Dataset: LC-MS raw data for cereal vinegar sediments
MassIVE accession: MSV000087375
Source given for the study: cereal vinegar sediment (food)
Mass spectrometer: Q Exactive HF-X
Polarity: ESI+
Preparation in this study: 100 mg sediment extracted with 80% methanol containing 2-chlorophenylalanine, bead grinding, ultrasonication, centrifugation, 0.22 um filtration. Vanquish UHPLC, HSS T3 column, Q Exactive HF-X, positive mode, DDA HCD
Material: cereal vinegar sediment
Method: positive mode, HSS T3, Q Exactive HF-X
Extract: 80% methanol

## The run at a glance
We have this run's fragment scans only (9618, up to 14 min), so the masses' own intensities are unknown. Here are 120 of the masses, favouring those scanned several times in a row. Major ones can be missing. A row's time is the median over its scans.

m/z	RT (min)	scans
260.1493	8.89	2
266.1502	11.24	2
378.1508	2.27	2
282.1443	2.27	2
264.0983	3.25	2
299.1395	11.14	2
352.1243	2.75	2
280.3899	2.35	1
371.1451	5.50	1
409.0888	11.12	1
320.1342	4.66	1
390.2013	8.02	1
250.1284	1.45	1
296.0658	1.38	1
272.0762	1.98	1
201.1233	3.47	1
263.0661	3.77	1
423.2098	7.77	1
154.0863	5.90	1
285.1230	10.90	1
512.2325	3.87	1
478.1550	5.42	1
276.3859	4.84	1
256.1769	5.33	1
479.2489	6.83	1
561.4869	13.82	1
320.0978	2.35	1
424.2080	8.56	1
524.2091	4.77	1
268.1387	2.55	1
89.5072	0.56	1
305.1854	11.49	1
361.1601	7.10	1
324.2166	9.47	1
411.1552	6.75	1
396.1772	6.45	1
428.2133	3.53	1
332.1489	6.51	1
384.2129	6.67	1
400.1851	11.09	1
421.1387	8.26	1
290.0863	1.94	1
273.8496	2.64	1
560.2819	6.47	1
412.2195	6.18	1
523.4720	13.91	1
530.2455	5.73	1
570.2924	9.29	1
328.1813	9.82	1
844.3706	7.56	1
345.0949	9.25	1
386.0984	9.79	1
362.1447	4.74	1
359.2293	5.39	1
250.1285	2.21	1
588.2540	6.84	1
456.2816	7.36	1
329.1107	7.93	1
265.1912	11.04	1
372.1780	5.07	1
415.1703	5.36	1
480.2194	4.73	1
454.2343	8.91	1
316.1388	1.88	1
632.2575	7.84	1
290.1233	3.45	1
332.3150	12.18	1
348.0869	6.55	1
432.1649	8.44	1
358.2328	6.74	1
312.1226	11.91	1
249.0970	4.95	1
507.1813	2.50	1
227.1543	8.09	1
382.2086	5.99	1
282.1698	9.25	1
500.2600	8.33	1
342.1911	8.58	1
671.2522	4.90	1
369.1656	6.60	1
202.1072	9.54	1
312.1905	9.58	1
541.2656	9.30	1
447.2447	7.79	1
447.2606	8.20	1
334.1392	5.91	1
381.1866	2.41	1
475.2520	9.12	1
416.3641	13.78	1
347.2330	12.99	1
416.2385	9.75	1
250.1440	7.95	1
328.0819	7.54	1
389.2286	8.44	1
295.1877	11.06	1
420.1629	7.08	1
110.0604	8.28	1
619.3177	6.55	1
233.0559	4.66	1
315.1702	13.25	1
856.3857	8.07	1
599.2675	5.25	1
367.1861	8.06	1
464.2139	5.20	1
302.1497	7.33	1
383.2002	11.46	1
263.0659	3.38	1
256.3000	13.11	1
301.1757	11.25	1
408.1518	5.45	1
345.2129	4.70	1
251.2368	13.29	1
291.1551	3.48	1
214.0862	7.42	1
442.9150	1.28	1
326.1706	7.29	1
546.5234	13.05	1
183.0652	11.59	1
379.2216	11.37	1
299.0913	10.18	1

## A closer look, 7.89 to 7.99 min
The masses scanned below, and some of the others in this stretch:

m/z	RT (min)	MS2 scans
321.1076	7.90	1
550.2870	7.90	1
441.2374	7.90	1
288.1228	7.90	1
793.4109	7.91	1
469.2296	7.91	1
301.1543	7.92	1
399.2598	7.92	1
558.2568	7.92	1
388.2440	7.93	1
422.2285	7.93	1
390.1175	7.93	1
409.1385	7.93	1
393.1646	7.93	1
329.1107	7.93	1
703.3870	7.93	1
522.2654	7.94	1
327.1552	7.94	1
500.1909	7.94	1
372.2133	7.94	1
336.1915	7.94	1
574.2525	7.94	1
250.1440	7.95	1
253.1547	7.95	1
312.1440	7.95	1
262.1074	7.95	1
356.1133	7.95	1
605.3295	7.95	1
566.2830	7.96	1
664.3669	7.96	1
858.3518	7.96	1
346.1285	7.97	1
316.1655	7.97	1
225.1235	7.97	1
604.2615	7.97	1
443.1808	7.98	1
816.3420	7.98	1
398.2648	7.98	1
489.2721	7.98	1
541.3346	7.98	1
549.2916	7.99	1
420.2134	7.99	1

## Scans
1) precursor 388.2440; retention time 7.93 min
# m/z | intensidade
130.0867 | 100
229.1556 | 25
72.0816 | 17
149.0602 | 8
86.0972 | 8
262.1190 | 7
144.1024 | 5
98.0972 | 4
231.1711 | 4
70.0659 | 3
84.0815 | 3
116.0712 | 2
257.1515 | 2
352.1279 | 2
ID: Ion C18H34N3O6+, likely [M+H]+ of C18H33N3O6; structure open.
Peaks: 229.1556: C11H21N2O3+ | 149.0602: C9H9O2+ | 144.1024: C7H14NO2+ | 130.0867: C6H12NO2+ | 86.0972: C5H12N+ | 72.0816: C4H10N+

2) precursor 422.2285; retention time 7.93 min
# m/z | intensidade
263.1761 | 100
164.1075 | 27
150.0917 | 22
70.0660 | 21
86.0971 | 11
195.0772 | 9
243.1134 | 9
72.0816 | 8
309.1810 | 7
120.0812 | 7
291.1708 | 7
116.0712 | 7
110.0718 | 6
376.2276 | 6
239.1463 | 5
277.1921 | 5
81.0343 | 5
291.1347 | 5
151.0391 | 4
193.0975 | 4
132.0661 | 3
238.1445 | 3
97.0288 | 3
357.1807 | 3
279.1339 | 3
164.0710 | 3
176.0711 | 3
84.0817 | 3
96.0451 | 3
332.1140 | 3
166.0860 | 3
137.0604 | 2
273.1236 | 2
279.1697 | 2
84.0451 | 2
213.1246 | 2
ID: Best ion formula, uncertain: C21H32N3O6+.
Peaks: 291.1708: C16H23N2O3+ | 291.1347: C15H19N2O4+ | 277.1921: C16H25N2O2+ | 263.1761: C15H23N2O2+ | 243.1134: C14H15N2O2+ | 195.0772: C9H11N2O3+ | 164.1075: C10H14NO+ | 151.0391: C8H7O3+ | 150.0917: C9H12NO+ | 120.0812: C8H10N+ | 116.0712: C5H10NO2+ | 110.0718: C5H8N3+ | 86.0971: C5H12N+ | 81.0343: C5H5O+ | 72.0816: C4H10N+ | 70.0660: C4H8N+

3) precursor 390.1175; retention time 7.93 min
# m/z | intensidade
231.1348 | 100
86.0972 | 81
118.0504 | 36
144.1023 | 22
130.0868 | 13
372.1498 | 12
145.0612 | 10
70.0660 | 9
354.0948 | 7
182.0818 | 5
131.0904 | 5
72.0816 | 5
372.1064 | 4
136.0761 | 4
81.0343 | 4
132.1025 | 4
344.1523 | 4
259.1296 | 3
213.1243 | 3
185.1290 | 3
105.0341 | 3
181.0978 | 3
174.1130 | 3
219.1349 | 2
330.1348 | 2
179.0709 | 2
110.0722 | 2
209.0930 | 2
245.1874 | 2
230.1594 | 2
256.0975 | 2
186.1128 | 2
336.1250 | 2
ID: Fragments with one fitting formula: 145.0612 C5H9N2O3+, 144.1023 C7H14NO2+, 130.0868 C6H12NO2+, 118.0504 C4H8NO3+, 86.0972 C5H12N+, 70.0660 C4H8N+. Commonly read as 86.0972 (leucine or isoleucine immonium), though other structures fit. Tentative formulas, best first: C13H21N5O7P+ 0.25.

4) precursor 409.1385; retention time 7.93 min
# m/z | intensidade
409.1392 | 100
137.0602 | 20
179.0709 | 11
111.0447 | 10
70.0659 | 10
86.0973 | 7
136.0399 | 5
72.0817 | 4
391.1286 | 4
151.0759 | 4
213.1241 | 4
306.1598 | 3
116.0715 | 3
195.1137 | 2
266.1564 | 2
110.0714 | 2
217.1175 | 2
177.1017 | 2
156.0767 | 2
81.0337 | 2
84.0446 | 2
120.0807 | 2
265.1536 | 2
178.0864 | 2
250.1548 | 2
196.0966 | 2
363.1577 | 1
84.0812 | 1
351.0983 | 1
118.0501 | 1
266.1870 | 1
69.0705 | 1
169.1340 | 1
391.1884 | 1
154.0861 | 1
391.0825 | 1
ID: Fragments with one fitting formula: 118.0501 C4H8NO3+, 116.0715 C5H10NO2+, 111.0447 C6H7O2+, 110.0714 C5H8N3+, 86.0973 C5H12N+, 84.0812 C5H10N+, 84.0446 C4H6NO+, 81.0337 C5H5O+, 72.0817 C4H10N+, 70.0659 C4H8N+, 69.0705 C5H9+. Commonly read as 86.0973 (leucine or isoleucine immonium), 70.0659 (proline immonium), though other structures fit. Tentative formulas, best first: C17H22ClN6O4+ 0.09.

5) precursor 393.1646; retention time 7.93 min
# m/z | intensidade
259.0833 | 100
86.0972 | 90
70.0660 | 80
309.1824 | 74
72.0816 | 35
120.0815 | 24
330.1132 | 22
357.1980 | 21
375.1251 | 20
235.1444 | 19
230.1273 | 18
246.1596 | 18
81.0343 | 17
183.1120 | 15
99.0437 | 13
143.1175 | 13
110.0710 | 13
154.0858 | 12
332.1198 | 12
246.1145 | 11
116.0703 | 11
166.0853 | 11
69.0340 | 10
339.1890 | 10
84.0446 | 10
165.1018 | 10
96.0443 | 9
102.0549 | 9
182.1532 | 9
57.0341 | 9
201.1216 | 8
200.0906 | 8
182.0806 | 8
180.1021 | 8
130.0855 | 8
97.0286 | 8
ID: Fragments with one fitting formula: 120.0815 C8H10N+, 102.0549 C4H8NO2+, 97.0286 C5H5O2+, 86.0972 C5H12N+, 84.0446 C4H6NO+, 81.0343 C5H5O+, 72.0816 C4H10N+, 70.0660 C4H8N+, 69.0340 C4H5O+, 57.0341 C3H5O+. Commonly read as 120.0815 (phenylalanine immonium), 86.0972 (leucine or isoleucine immonium), 70.0660 (proline immonium), though other structures fit.

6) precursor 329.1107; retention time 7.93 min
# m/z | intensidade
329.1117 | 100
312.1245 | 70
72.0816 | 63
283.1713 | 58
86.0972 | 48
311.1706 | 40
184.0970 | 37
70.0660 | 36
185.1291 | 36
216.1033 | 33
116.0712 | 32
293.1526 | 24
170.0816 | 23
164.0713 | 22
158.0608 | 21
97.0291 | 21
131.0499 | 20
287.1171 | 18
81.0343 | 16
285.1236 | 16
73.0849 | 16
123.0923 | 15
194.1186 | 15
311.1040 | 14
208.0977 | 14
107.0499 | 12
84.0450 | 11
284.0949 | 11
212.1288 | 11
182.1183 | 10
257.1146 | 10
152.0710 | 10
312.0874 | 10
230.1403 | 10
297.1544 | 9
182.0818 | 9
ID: Neutral losses: CO2 to 285.1236. Fragments with one fitting formula: 152.0710 C8H10NO2+, 123.0923 C7H11N2+, 116.0712 C5H10NO2+, 107.0499 C7H7O+, 97.0291 C5H5O2+, 86.0972 C5H12N+, 84.0450 C4H6NO+, 81.0343 C5H5O+, 72.0816 C4H10N+, 70.0660 C4H8N+. Commonly read as 86.0972 (leucine or isoleucine immonium), 84.0450 (glutamate or glutamine fragment), 70.0660 (proline immonium), though other structures fit.

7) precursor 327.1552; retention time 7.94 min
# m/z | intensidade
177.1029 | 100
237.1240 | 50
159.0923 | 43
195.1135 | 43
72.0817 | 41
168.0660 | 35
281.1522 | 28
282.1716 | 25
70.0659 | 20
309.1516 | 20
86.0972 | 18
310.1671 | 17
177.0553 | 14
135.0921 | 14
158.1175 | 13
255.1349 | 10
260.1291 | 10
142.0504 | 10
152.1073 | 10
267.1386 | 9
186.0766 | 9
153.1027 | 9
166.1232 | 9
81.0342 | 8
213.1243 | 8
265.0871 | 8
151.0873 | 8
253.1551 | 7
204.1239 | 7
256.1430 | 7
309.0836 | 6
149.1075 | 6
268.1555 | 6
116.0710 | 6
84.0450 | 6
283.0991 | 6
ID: Best ion formula, uncertain: C15H23N2O6+.
Peaks: 268.1555: C14H22NO4+ loss of CHNO2 | 255.1349: C12H19N2O4+ loss of C3H4O2 | 253.1551: C13H21N2O3+ loss of C2H2O3 | 237.1240: C12H17N2O3+ loss of C3H6O3 | 213.1243: C10H17N2O3+ | 204.1239: C9H18NO4+ | 195.1135: C10H15N2O2+ | 186.0766: C8H12NO4+ | 177.1029: C10H13N2O+ | 177.0553: C10H9O3+ | 168.0660: C8H10NO3+ | 166.1232: C10H16NO+ | 159.0923: C10H11N2+ | 158.1175: C8H16NO2+ | 153.1027: C8H13N2O+ | 152.1073: C9H14NO+ | 151.0873: C8H11N2O+ | 149.1075: C9H13N2+ | 142.0504: C6H8NO3+ | 135.0921: C8H11N2+ | 116.0710: C5H10NO2+ | 86.0972: C5H12N+ | 84.0450: C4H6NO+ | 81.0342: C5H5O+ | 72.0817: C4H10N+ | 70.0659: C4H8N+

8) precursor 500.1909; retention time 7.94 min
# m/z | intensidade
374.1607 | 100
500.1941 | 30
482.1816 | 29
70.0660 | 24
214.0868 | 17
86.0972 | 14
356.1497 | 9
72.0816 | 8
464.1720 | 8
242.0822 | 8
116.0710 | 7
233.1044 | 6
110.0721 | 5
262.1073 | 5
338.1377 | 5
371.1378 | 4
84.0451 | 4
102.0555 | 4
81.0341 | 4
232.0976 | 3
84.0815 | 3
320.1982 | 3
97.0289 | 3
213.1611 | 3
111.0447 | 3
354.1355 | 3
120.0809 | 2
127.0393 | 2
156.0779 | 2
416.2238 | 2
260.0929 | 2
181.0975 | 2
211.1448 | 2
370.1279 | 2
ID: Best ion formula, uncertain: C26H30NO9+.
Peaks: 500.1941: C26H30NO9+ (precursor) | 482.1816: C26H28NO8+ loss of H2O | 464.1720: C26H26NO7+ loss of 2 H2O | 374.1607: C20H24NO6+ | 356.1497: C20H22NO5+ | 242.0822: C14H12NO3+ | 214.0868: C13H12NO2+ | 116.0710: C5H10NO2+ | 86.0972: C5H12N+ | 72.0816: C4H10N+ | 70.0660: C4H8N+

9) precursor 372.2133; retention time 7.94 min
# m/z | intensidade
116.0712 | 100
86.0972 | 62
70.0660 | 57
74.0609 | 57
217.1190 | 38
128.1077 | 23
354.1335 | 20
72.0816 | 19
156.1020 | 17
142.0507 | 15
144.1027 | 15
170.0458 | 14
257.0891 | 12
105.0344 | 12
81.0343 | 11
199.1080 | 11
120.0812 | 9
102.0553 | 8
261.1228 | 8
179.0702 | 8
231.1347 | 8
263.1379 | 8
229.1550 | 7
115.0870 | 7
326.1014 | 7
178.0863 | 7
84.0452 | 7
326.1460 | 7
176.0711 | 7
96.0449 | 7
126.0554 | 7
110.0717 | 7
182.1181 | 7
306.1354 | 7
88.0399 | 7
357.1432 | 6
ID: Ion C17H30N3O6+, likely [M+H]+ of C17H29N3O6; structure open. Class: Carboxylic acids and derivatives.
Peaks: 231.1347: C10H19N2O4+ | 229.1550: C11H21N2O3+ | 217.1190: C9H17N2O4+ | 199.1080: C9H15N2O3+ | 182.1181: C10H16NO2+ | 178.0863: C10H12NO2+ | 176.0711: C10H10NO2+ | 170.0458: C7H8NO4+ | 156.1020: C8H14NO2+ | 144.1027: C7H14NO2+ | 142.0507: C6H8NO3+ | 128.1077: C7H14NO+ | 126.0554: C6H8NO2+ | 120.0812: C8H10N+ | 116.0712: C5H10NO2+ | 115.0870: C5H11N2O+ | 110.0717: C5H8N3+ | 105.0344: C7H5O+ | 102.0553: C4H8NO2+ | 96.0449: C5H6NO+ | 88.0399: C3H6NO2+ | 86.0972: C5H12N+ | 84.0452: C4H6NO+ | 81.0343: C5H5O+ | 74.0609: C3H8NO+ | 72.0816: C4H10N+ | 70.0660: C4H8N+

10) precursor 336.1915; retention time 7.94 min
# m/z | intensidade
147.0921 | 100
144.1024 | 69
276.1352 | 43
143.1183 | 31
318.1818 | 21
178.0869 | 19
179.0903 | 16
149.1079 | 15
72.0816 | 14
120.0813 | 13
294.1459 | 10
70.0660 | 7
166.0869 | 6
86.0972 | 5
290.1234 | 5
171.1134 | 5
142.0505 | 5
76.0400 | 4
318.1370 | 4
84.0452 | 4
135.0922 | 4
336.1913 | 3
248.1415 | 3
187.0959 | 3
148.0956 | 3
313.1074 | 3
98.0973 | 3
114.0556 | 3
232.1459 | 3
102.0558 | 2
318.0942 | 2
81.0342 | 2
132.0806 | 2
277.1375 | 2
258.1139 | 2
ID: Ion C17H26N3O4+, likely [M+H]+ of C17H25N3O4; structure open.
Peaks: 336.1913: C17H26N3O4+ (precursor) | 318.1818: C17H24N3O3+ loss of H2O | 294.1459: C14H20N3O4+ loss of C3H6 | 276.1352: C14H18N3O3+ loss of C3H8O | 178.0869: C10H12NO2+ | 171.1134: C8H15N2O2+ | 166.0869: C9H12NO2+ | 149.1079: C9H13N2+ | 147.0921: C9H11N2+ | 144.1024: C7H14NO2+ | 143.1183: C7H15N2O+ | 142.0505: C6H8NO3+ | 120.0813: C8H10N+ | 86.0972: C5H12N+ | 76.0400: C2H6NO2+ | 72.0816: C4H10N+ | 70.0660: C4H8N+

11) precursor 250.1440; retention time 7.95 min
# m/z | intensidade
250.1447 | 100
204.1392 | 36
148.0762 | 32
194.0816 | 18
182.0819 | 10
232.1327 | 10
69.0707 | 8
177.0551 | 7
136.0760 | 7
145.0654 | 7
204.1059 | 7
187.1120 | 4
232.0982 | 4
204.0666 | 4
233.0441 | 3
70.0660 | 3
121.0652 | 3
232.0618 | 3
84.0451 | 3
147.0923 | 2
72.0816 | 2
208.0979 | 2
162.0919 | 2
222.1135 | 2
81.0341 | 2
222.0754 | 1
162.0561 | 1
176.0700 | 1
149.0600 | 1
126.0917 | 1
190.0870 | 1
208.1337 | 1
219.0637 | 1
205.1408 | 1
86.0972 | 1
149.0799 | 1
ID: Composition C14H20NO3+; not identified further.
Peaks: 250.1447: C14H20NO3+ (precursor) | 222.1135: C12H16NO3+ loss of C2H4 | 208.0979: C11H14NO3+ loss of C3H6 | 204.1392: C13H18NO+ loss of CH2O2 | 194.0816: C10H12NO3+ loss of C4H8 | 187.1120: C13H15O+ loss of CH5NO2 | 182.0819: C9H12NO3+ loss of C5H8 | 177.0551: C10H9O3+ loss of C4H11N | 162.0919: C10H12NO+ loss of C4H8O2 | 162.0561: C9H8NO2+ loss of C5H12O | 148.0762: C9H10NO+ | 145.0654: C10H9O+ | 136.0760: C8H10NO+ | 121.0652: C8H9O+ | 84.0451: C4H6NO+ | 81.0341: C5H5O+ | 72.0816: C4H10N+ | 70.0660: C4H8N+ | 69.0707: C5H9+

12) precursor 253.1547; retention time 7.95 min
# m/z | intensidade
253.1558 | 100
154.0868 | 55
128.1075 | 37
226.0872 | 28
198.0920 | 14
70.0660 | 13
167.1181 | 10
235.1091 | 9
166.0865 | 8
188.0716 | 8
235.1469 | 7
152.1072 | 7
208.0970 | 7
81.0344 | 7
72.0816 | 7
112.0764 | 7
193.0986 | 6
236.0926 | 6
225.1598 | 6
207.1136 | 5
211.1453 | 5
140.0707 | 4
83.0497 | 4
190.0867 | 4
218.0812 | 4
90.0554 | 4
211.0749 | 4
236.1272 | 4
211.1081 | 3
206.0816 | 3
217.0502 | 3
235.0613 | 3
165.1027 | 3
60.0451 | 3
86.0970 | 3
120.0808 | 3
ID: Composition C13H21N2O3+; not identified further.
Peaks: 253.1558: C13H21N2O3+ (precursor) | 225.1598: C12H21N2O2+ loss of CO | 211.1453: C11H19N2O2+ loss of C2H2O | 211.1081: C10H15N2O3+ loss of C3H6 | 208.0970: C11H14NO3+ loss of C2H7N | 207.1136: C11H15N2O2+ loss of C2H6O | 193.0986: C10H13N2O2+ loss of C3H8O | 190.0867: C11H12NO2+ | 167.1181: C9H15N2O+ loss of C4H6O2 | 166.0865: C9H12NO2+ loss of C4H9NO | 165.1027: C9H13N2O+ loss of C4H8O2 | 154.0868: C8H12NO2+ loss of C5H9NO | 152.1072: C9H14NO+ | 140.0707: C7H10NO2+ | 128.1075: C7H14NO+ | 120.0808: C8H10N+ | 112.0764: C6H10NO+ | 90.0554: C3H8NO2+ | 86.0970: C5H12N+ | 83.0497: C5H7O+ | 81.0344: C5H5O+ | 72.0816: C4H10N+ | 70.0660: C4H8N+ | 60.0451: C2H6NO+

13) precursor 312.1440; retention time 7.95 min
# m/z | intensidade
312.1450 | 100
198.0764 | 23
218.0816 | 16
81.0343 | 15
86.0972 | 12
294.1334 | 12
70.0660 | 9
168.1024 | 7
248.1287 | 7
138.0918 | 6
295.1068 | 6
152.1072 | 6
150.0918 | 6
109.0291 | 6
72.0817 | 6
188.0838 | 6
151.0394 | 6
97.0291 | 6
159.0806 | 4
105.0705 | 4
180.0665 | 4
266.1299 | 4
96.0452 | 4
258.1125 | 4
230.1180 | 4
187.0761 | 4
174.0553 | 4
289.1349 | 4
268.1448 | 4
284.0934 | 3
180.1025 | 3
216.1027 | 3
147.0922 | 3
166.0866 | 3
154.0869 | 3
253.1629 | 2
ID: Ion C15H22NO6+, likely [M+H]+ of C15H21NO6; structure open.
Peaks: 312.1450: C15H22NO6+ (precursor) | 248.1287: C14H18NO3+ loss of CH2O2 + H2O | 230.1180: C14H16NO2+ | 218.0816: C12H12NO3+ | 216.1027: C13H14NO2+ | 198.0764: C9H12NO4+ | 188.0838: C12H12O2+• | 187.0761: C12H11O2+ | 180.1025: C10H14NO2+ | 180.0665: C9H10NO3+ | 168.1024: C9H14NO2+ | 166.0866: C9H12NO2+ | 159.0806: C11H11O+ | 154.0869: C8H12NO2+ | 152.1072: C9H14NO+ | 151.0394: C8H7O3+ | 150.0918: C9H12NO+ | 138.0918: C8H12NO+ | 109.0291: C6H5O2+ | 105.0705: C8H9+ | 97.0291: C5H5O2+ | 96.0452: C5H6NO+ | 86.0972: C5H12N+ | 81.0343: C5H5O+ | 72.0817: C4H10N+ | 70.0660: C4H8N+

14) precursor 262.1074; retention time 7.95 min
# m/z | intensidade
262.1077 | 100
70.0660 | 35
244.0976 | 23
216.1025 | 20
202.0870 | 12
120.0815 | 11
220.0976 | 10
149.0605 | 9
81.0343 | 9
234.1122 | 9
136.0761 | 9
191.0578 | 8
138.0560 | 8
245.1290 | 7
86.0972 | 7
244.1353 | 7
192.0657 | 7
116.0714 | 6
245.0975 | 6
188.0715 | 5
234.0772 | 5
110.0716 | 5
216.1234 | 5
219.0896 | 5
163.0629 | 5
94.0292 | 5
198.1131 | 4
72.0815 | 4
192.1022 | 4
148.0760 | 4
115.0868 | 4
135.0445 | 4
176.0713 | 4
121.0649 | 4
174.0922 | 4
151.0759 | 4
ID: Composition C14H16NO4+; not identified further.
Peaks: 262.1077: C14H16NO4+ (precursor) | 244.0976: C14H14NO3+ loss of H2O | 234.0772: C12H12NO4+ loss of C2H4 | 220.0976: C12H14NO3+ loss of C2H2O | 219.0896: C12H13NO3+• | 216.1025: C13H14NO2+ loss of CH2O2 | 202.0870: C12H12NO2+ loss of C2H4O2 | 192.1022: C11H14NO2+ loss of C3H2O2 | 192.0657: C10H10NO3+ loss of C4H6O | 191.0578: C10H9NO3+• | 188.0715: C11H10NO2+ loss of C3H6O2 | 176.0713: C10H10NO2+ loss of C4H6O2 | 174.0922: C11H12NO+ loss of C3H4O3 | 163.0629: C9H9NO2+• | 151.0759: C9H11O2+ | 149.0605: C9H9O2+ | 148.0760: C9H10NO+ | 138.0560: C7H8NO2+ | 136.0761: C8H10NO+ | 135.0445: C8H7O2+ | 121.0649: C8H9O+ | 120.0815: C8H10N+ | 116.0714: C5H10NO2+ | 94.0292: C5H4NO+ | 81.0343: C5H5O+ | 72.0815: C4H10N+ | 70.0660: C4H8N+

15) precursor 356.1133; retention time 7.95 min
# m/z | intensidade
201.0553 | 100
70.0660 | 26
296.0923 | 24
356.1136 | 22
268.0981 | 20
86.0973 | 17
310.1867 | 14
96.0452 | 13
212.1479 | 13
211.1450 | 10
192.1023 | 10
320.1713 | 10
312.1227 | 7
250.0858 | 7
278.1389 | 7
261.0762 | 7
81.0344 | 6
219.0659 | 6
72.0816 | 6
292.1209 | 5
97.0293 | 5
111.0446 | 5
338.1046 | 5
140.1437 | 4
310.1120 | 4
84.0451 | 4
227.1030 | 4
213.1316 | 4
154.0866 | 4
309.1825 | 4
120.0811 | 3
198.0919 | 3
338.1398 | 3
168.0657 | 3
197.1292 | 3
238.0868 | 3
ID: Formula only (level 4): C19H17NO6, [M+H]+.
Peaks: 356.1136: C19H18NO6+ (precursor) | 338.1046: C19H16NO5+ loss of H2O | 296.0923: C17H14NO4+ loss of C2H4O2 | 268.0981: C16H14NO3+ loss of C3H4O3 | 261.0762: C14H13O5+ loss of C5H5NO | 219.0659: C12H11O4+ | 201.0553: C12H9O3+ | 192.1023: C11H14NO2+ | 111.0446: C6H7O2+ | 97.0293: C5H5O2+ | 96.0452: C5H6NO+ | 84.0451: C4H6NO+ | 81.0344: C5H5O+ | 72.0816: C4H10N+ | 70.0660: C4H8N+

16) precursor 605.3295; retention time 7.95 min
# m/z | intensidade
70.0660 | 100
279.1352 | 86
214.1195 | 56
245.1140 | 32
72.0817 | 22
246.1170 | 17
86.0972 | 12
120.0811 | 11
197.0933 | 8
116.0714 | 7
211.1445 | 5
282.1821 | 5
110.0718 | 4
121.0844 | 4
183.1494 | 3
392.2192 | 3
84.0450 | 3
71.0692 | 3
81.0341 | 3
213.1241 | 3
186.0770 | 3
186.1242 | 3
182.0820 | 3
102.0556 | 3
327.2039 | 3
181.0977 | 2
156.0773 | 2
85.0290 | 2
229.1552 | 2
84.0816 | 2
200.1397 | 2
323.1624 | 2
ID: Ion C29H45N6O8+, likely [M+H]+ of C29H44N6O8; structure open. Class: Polypeptides.
Peaks: 282.1821: C14H24N3O3+ | 279.1352: C14H19N2O4+ | 246.1170: C17H14N2+• | 245.1140: C10H17N2O5+ | 214.1195: C9H16N3O3+ | 211.1445: C11H19N2O2+ | 197.0933: C9H13N2O3+ | 120.0811: C8H10N+ | 116.0714: C5H10NO2+ | 110.0718: C5H8N3+ | 86.0972: C5H12N+ | 72.0817: C4H10N+ | 70.0660: C4H8N+

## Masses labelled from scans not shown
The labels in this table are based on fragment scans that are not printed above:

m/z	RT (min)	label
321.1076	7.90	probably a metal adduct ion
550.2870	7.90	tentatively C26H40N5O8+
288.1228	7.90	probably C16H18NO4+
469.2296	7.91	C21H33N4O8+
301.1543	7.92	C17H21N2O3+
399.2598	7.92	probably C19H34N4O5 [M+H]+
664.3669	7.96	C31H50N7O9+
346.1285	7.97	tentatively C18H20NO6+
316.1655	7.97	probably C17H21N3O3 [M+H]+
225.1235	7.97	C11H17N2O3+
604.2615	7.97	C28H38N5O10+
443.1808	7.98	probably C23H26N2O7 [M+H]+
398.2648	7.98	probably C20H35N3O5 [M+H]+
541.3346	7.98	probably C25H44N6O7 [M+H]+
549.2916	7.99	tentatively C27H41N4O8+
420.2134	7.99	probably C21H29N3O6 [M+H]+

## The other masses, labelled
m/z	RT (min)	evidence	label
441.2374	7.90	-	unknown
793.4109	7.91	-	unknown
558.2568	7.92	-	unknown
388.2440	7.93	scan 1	probably C18H33N3O6 [M+H]+
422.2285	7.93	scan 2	tentatively C21H32N3O6+
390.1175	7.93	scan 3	unknown
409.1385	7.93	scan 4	unknown
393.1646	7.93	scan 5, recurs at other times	unknown (perhaps background, or a peak's tail)
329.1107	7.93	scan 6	unknown
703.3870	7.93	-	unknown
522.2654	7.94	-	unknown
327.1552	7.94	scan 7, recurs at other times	tentatively C15H23N2O6+ (perhaps background, or a peak's tail)
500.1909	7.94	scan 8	tentatively C26H30NO9+
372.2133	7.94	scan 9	probably C17H29N3O6 [M+H]+
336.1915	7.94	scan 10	probably C17H25N3O4 [M+H]+
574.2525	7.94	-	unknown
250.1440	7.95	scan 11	C14H20NO3+
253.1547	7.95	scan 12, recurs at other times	C13H21N2O3+ (perhaps background, or a peak's tail)
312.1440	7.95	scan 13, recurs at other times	probably C15H21NO6 [M+H]+ (perhaps background, or a peak's tail)
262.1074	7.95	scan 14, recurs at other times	C14H16NO4+ (perhaps background, or a peak's tail)
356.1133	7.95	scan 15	probably C19H17NO6 [M+H]+
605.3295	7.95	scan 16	probably C29H44N6O8 [M+H]+
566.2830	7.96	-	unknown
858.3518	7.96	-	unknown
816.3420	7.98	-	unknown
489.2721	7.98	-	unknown